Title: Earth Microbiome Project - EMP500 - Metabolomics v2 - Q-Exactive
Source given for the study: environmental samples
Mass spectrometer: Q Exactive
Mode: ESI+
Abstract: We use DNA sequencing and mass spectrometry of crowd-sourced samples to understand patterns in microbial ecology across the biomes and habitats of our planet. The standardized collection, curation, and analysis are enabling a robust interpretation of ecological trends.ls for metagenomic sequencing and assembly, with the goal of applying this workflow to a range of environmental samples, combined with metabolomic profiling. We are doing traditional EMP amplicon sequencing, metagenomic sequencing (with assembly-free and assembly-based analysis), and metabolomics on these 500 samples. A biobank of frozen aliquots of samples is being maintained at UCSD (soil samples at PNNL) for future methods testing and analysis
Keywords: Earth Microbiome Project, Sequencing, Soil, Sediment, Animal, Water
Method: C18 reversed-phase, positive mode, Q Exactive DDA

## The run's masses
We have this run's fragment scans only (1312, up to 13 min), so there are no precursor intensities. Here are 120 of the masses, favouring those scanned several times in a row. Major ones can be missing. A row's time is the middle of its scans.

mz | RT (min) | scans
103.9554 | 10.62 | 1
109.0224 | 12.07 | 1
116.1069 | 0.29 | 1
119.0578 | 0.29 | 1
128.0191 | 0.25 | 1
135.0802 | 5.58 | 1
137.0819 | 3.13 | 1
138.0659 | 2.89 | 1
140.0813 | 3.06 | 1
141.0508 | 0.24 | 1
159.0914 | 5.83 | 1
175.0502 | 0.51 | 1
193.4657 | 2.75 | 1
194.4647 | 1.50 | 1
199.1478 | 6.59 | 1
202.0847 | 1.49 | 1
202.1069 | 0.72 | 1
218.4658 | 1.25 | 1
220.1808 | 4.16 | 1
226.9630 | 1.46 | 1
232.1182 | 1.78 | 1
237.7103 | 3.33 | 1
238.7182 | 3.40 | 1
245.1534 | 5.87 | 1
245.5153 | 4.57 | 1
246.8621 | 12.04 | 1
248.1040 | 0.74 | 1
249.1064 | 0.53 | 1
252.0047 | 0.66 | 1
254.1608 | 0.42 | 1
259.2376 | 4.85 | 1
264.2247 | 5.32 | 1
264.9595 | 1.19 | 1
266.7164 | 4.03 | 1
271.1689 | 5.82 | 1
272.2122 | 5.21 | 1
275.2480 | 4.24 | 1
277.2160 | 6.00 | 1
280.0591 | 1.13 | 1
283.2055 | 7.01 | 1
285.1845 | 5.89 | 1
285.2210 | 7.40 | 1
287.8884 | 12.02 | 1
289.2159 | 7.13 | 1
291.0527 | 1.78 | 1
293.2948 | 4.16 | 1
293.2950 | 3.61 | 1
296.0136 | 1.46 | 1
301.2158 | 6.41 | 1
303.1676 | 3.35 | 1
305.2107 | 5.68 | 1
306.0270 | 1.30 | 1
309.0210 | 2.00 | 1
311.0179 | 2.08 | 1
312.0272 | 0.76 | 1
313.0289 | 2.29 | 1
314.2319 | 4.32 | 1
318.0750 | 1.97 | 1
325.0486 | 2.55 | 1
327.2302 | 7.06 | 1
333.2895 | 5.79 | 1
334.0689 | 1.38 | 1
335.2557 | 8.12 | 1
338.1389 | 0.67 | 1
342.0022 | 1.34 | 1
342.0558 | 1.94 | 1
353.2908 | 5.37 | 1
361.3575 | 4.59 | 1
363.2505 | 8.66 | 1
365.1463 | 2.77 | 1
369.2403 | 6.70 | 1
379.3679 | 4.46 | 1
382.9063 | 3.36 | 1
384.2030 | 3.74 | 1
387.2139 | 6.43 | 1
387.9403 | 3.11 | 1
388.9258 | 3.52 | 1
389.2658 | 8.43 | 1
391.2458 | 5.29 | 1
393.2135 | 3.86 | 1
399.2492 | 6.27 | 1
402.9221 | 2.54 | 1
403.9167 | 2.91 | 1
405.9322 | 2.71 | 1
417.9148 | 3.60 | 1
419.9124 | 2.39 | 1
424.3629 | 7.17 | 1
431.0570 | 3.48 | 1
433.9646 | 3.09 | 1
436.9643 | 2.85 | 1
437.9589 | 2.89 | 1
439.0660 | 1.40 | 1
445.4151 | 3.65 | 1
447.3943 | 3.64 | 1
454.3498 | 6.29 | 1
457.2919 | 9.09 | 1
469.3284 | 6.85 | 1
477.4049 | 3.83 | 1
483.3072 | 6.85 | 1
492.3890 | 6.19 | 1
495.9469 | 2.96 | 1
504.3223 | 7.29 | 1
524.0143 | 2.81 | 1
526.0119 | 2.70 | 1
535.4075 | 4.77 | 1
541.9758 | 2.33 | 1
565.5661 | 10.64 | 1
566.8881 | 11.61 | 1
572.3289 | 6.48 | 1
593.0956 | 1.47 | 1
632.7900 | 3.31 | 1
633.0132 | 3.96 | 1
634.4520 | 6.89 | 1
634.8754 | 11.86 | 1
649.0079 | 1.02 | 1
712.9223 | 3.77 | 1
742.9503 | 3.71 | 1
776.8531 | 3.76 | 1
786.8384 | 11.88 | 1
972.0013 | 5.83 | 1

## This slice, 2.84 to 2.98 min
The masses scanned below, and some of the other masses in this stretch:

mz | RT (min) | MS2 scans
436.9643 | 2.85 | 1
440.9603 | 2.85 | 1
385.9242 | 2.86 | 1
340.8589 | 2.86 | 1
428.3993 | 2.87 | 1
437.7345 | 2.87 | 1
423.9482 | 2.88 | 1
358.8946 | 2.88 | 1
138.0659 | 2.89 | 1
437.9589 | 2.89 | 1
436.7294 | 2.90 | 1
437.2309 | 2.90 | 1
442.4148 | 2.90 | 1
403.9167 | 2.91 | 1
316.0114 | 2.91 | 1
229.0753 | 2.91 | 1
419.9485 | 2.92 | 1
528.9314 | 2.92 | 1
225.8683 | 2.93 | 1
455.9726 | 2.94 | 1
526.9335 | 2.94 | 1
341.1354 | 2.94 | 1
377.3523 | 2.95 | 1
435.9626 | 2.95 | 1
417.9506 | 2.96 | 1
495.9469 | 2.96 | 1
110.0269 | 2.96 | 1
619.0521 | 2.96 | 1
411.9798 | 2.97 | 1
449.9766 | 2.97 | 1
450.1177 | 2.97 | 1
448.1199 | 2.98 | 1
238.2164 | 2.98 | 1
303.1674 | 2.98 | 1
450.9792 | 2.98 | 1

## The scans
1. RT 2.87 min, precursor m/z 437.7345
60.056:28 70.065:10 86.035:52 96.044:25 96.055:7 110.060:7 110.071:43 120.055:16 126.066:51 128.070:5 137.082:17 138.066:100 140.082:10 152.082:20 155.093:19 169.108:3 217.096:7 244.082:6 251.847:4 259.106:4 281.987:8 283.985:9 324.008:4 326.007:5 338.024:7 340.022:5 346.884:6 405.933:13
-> By mass alone: 155.093 C6H11N4O+, 152.082 C7H10N3O+, 140.082 C6H10N3O+, 138.066 C6H8N3O+, 137.082 C6H9N4+, 128.070 C6H10NO2+, 126.066 C5H8N3O+, 120.055 C6H6N3+, 110.071 C5H8N3+, 110.060 C6H8NO+, 96.055 C4H6N3+, 96.044 C5H6NO+, 70.065 C4H8N+. Often a marker: 110.071 (histidine immonium); isomers are possible. No formula scored well. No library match.

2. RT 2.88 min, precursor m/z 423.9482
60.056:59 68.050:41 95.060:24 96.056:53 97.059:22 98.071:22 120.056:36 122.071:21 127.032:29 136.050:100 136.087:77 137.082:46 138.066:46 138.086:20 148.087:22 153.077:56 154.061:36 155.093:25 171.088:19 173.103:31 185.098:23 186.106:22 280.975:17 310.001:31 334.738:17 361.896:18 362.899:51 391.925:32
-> By mass alone: 173.103 C6H13N4O2+, 171.088 C6H11N4O2+, 155.093 C6H11N4O+, 154.061 C6H8N3O2+, 153.077 C6H9N4O+, 148.087 C8H10N3+, 138.066 C6H8N3O+, 137.082 C6H9N4+, 136.087 C7H10N3+, 122.071 C6H8N3+, 120.056 C6H6N3+, 98.071 C4H8N3+, 96.056 C4H6N3+, 95.060 C5H7N2+, 68.050 C4H6N+. No formula scored well. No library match.

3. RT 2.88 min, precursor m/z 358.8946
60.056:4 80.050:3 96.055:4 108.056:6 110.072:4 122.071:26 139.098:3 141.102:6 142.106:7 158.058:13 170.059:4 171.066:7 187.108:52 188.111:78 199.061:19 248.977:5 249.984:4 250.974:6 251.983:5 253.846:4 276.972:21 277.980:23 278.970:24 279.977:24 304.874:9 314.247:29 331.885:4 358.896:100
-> By mass alone: 141.102 C7H13N2O+, 122.071 C6H8N3+, 110.072 C5H8N3+, 108.056 C5H6N3+, 96.055 C4H6N3+. No formula scored well. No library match.

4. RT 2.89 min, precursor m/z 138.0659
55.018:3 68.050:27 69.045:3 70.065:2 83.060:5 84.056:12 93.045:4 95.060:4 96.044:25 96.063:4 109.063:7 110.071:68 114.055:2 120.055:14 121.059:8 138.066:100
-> The ion is C6H8N3O+. Confidence 1.00.
Peak assignments:
  68.050 = C4H6N+ loss of C2H2N2O
  69.045 = C3H5N2+ loss of C3H3NO
  83.060 = C4H7N2+ loss of C2HNO
  84.056 = C3H6N3+ loss of C3H2O
  93.045 = C5H5N2+ loss of CH3NO
  95.060 = C5H7N2+ loss of HNCO
  96.044 = C5H6NO+ loss of CH2N2
  110.071 = C5H8N3+ loss of CO
  120.055 = C6H6N3+ loss of H2O
  138.066 = precursor

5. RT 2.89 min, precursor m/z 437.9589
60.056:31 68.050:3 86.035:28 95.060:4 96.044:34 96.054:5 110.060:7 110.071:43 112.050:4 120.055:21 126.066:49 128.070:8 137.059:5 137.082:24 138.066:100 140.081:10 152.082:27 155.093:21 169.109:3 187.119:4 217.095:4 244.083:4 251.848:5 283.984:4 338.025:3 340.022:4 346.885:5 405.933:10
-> Precursor loses CH4O to 405.933. By mass alone: 155.093 C6H11N4O+, 152.082 C7H10N3O+, 140.081 C6H10N3O+, 138.066 C6H8N3O+, 137.082 C6H9N4+, 128.070 C6H10NO2+, 126.066 C5H8N3O+, 120.055 C6H6N3+, 110.071 C5H8N3+, 110.060 C6H8NO+, 96.044 C5H6NO+. Often a marker: 110.071 (histidine immonium); isomers are possible. No formula scored well. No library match.

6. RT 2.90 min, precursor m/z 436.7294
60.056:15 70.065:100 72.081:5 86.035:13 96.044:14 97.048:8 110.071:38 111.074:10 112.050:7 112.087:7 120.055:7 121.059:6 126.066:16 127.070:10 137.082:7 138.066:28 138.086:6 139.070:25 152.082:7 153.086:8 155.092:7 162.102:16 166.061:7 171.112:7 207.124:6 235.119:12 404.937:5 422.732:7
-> By mass alone: 171.112 C8H15N2O2+, 162.102 C9H12N3+, 155.092 C6H11N4O+, 152.082 C7H10N3O+, 138.066 C6H8N3O+, 137.082 C6H9N4+, 126.066 C5H8N3O+, 120.055 C6H6N3+, 112.087 C5H10N3+, 112.050 C4H6N3O+, 110.071 C5H8N3+, 96.044 C5H6NO+, 72.081 C4H10N+, 70.065 C4H8N+. Often a marker: 110.071 (histidine immonium), 70.065 (proline immonium); isomers are possible. No formula scored well. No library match.

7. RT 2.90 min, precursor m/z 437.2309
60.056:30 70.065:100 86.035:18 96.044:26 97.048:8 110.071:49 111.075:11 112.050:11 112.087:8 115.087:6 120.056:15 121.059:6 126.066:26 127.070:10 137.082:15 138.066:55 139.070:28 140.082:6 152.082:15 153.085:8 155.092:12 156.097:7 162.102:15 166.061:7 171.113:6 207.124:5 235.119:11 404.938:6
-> By mass alone: 171.113 C8H15N2O2+, 162.102 C9H12N3+, 155.092 C6H11N4O+, 152.082 C7H10N3O+, 140.082 C6H10N3O+, 138.066 C6H8N3O+, 137.082 C6H9N4+, 126.066 C5H8N3O+, 120.056 C6H6N3+, 115.087 C5H11N2O+, 112.087 C5H10N3+, 112.050 C4H6N3O+, 110.071 C5H8N3+, 96.044 C5H6NO+, 70.065 C4H8N+. Often a marker: 110.071 (histidine immonium), 70.065 (proline immonium); isomers are possible. No formula scored well. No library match.

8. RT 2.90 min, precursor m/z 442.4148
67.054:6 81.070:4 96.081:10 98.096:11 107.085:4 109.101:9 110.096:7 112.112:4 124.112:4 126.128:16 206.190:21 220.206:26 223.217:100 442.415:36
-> Tentative formulas, best first: C29H52N3+, score 0.56. Under C29H52N3+: assigned ions: 223.217 C14H27N2+, 220.206 C15H26N+, 206.190 C14H24N+, 126.128 C8H16N+, 124.112 C8H14N+, 110.096 C7H12N+, 109.101 C8H13+, 107.085 C8H11+, 98.096 C6H12N+, 96.081 C6H10N+, 67.054 C5H7+. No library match.

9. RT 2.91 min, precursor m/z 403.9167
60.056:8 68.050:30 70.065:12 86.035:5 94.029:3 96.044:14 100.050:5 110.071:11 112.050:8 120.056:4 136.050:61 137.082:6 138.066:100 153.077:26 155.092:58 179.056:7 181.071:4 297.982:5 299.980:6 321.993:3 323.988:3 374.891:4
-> By mass alone: 155.092 C6H11N4O+, 153.077 C6H9N4O+, 138.066 C6H8N3O+, 137.082 C6H9N4+, 112.050 C4H6N3O+, 110.071 C5H8N3+, 100.050 C3H6N3O+, 96.044 C5H6NO+, 70.065 C4H8N+, 68.050 C4H6N+. No formula scored well. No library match.

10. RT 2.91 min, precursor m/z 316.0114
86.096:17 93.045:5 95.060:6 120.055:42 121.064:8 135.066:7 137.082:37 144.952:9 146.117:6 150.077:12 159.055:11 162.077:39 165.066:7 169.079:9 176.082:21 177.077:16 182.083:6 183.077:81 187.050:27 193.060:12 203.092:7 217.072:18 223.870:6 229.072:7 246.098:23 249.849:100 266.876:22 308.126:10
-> By mass alone: 95.060 C5H7N2+, 86.096 C5H12N+. Often a marker: 86.096 (leucine or isoleucine immonium); isomers are possible. No formula scored well. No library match.

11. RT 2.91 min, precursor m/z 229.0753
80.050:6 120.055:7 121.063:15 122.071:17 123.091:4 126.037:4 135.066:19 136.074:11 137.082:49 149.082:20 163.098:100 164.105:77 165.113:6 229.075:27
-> C8H13N4O2S+; most likely C8H12N4O2S as [M+H]+. No structure assigned. Confidence 0.74.
Peak assignments:
  80.050 = C5H6N+ loss of C3H7N3O2S
  120.055 = C6H6N3+ loss of C2H7NO2S
  121.063 = C6H7N3+•
  122.071 = C6H8N3+ loss of C2H5NO2S
  123.091 = C7H11N2+ loss of CH2N2O2S
  126.037 = C6H8NS+ loss of C2H5N3O2
  135.066 = C6H7N4+ loss of C2H6O2S
  136.074 = C6H8N4+•
  137.082 = C6H9N4+ loss of C2H4O2S
  149.082 = C7H9N4+ loss of CH4O2S
  163.098 = C8H11N4+ loss of H2O2S
  164.105 = C8H12N4+•
  165.113 = C8H13N4+ loss of O2S
  229.075 = precursor

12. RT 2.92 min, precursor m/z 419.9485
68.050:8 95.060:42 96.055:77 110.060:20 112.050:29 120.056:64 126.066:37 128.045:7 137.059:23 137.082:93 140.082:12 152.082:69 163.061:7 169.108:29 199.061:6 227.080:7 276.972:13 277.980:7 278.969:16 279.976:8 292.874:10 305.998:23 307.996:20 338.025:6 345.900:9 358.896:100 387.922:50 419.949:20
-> Precursor loses CH4O to 387.922. By mass alone: 169.108 C7H13N4O+, 152.082 C7H10N3O+, 140.082 C6H10N3O+, 137.082 C6H9N4+, 126.066 C5H8N3O+, 120.056 C6H6N3+, 112.050 C4H6N3O+, 110.060 C6H8NO+, 96.055 C4H6N3+, 95.060 C5H7N2+, 68.050 C4H6N+. No formula scored well. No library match.

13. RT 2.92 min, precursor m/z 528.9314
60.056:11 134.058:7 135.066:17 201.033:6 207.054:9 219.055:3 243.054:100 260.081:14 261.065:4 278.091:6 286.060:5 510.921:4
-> Tentative composition C13H17Br2N6O5S+. The selected precursor is its M+2 isotope peak. Confidence 0.66.

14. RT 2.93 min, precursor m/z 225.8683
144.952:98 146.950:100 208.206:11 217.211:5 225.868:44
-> Likely inorganic or metal-containing ion. Confidence 0.65.

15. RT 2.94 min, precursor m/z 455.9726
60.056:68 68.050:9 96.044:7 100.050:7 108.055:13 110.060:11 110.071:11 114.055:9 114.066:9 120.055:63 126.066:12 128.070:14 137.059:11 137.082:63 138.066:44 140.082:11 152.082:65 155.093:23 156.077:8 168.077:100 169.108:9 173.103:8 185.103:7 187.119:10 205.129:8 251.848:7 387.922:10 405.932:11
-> By mass alone: 173.103 C6H13N4O2+, 169.108 C7H13N4O+, 168.077 C7H10N3O2+, 156.077 C6H10N3O2+, 155.093 C6H11N4O+, 152.082 C7H10N3O+, 140.082 C6H10N3O+, 138.066 C6H8N3O+, 137.082 C6H9N4+, 128.070 C6H10NO2+, 126.066 C5H8N3O+, 120.055 C6H6N3+, 114.066 C4H8N3O+, 114.055 C5H8NO2+, 110.071 C5H8N3+, 110.060 C6H8NO+, 108.055 C5H6N3+, 100.050 C3H6N3O+, 96.044 C5H6NO+, 68.050 C4H6N+. No formula scored well. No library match.

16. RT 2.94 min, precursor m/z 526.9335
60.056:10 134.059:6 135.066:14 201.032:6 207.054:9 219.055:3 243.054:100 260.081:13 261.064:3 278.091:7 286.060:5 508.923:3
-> C13H17Br2N6O5S+; most likely C13H16Br2N6O5S as [M+H]+. No structure assigned. Confidence 0.90. Class: Carboxylic acids and derivatives.
Candidates for C13H16Br2N6O5S [M+H]+, with the chance of each:
  tauroacidin A, NC1=NC(=CC(O)CNC(=O)c2cc(Br)c(Br)[nH]2)C(NCCS(=O)(=O)O)=N1 (0.27)
  N=C1N=C(NCCS(=O)(=O)O)C(O)(C=CCNC(=O)c2cc(Br)c(Br)[nH]2)N1 (0.15)
  something else (0.58)
Peak assignments:
  135.066 = C6H7N4+
  201.032 = C7H9N2O3S+
  243.054 = C8H11N4O3S+
  260.081 = C8H14N5O3S+
  278.091 = C8H16N5O4S+
  286.060 = C9H12N5O4S+

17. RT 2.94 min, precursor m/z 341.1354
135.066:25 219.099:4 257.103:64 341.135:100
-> C16H17N6O3+; most likely C16H16N6O3 as [M+H]+. No structure assigned. Confidence 0.74.
Candidates for C16H16N6O3 [M+H]+, with the chance of each:
  clathridimine, CN1C(=N)NC(=Nc2nc(Cc3ccc4c(c3)OCO4)cn2C)C1=O (0.14)
  Cc1noc(CNc2ncc(Cc3ccc4c(c3)OCO4)c(N)n2)n1 (in silico) (0.05)
  something else (0.81)
Peak assignments:
  135.066 = C6H7N4+
  219.099 = C9H11N6O+ loss of C7H6O2
  257.103 = C13H13N4O2+ loss of C3H4N2O
  341.135 = precursor

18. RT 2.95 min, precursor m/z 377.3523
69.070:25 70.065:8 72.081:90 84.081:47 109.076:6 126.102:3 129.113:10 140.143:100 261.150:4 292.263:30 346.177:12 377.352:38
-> C24H45N2O+; most likely C24H44N2O as [M+H]+. No structure assigned. Confidence 0.89.
Peak assignments:
  69.070 = C5H9+
  70.065 = C4H8N+
  72.081 = C4H10N+
  84.081 = C5H10N+
  109.076 = C6H9N2+
  140.143 = C9H18N+
  292.263 = C19H34NO+ loss of C5H11N
  377.352 = precursor

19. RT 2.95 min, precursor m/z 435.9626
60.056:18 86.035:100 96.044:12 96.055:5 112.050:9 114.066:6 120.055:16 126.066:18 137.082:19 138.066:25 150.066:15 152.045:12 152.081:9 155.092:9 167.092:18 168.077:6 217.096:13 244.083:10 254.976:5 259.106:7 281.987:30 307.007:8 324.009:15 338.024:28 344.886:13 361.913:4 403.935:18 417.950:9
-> By mass alone: 168.077 C7H10N3O2+, 167.092 C7H11N4O+, 155.092 C6H11N4O+, 152.081 C7H10N3O+, 152.045 C6H6N3O2+, 138.066 C6H8N3O+, 137.082 C6H9N4+, 126.066 C5H8N3O+, 120.055 C6H6N3+, 114.066 C4H8N3O+, 112.050 C4H6N3O+, 96.055 C4H6N3+, 96.044 C5H6NO+. No formula scored well. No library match.

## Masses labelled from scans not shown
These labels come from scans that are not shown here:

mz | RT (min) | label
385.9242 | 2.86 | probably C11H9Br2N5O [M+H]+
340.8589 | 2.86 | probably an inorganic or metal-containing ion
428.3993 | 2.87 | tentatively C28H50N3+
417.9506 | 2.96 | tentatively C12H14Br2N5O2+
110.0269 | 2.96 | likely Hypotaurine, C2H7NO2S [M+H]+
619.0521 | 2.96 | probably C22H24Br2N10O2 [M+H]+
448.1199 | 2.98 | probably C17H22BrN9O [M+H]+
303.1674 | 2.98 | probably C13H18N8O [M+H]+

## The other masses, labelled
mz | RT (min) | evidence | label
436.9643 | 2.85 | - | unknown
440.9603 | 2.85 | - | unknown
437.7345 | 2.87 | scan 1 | unknown
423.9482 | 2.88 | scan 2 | unknown
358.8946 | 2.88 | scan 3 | unknown
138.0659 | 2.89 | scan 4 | C6H8N3O+
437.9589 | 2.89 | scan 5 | unknown
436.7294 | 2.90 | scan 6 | unknown
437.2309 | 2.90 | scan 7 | unknown
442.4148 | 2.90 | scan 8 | unknown
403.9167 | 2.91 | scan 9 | unknown
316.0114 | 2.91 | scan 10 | unknown
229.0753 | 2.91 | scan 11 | probably C8H12N4O2S [M+H]+
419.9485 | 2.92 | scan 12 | unknown
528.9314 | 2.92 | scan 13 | perhaps an isotope peak of C13H17Br2N6O5S+
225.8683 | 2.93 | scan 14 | probably an inorganic or metal-containing ion
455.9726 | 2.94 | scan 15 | unknown
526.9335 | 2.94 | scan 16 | probably C13H16Br2N6O5S [M+H]+
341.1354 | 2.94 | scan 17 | probably C16H16N6O3 [M+H]+
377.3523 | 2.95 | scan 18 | probably C24H44N2O [M+H]+
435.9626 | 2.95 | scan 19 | unknown
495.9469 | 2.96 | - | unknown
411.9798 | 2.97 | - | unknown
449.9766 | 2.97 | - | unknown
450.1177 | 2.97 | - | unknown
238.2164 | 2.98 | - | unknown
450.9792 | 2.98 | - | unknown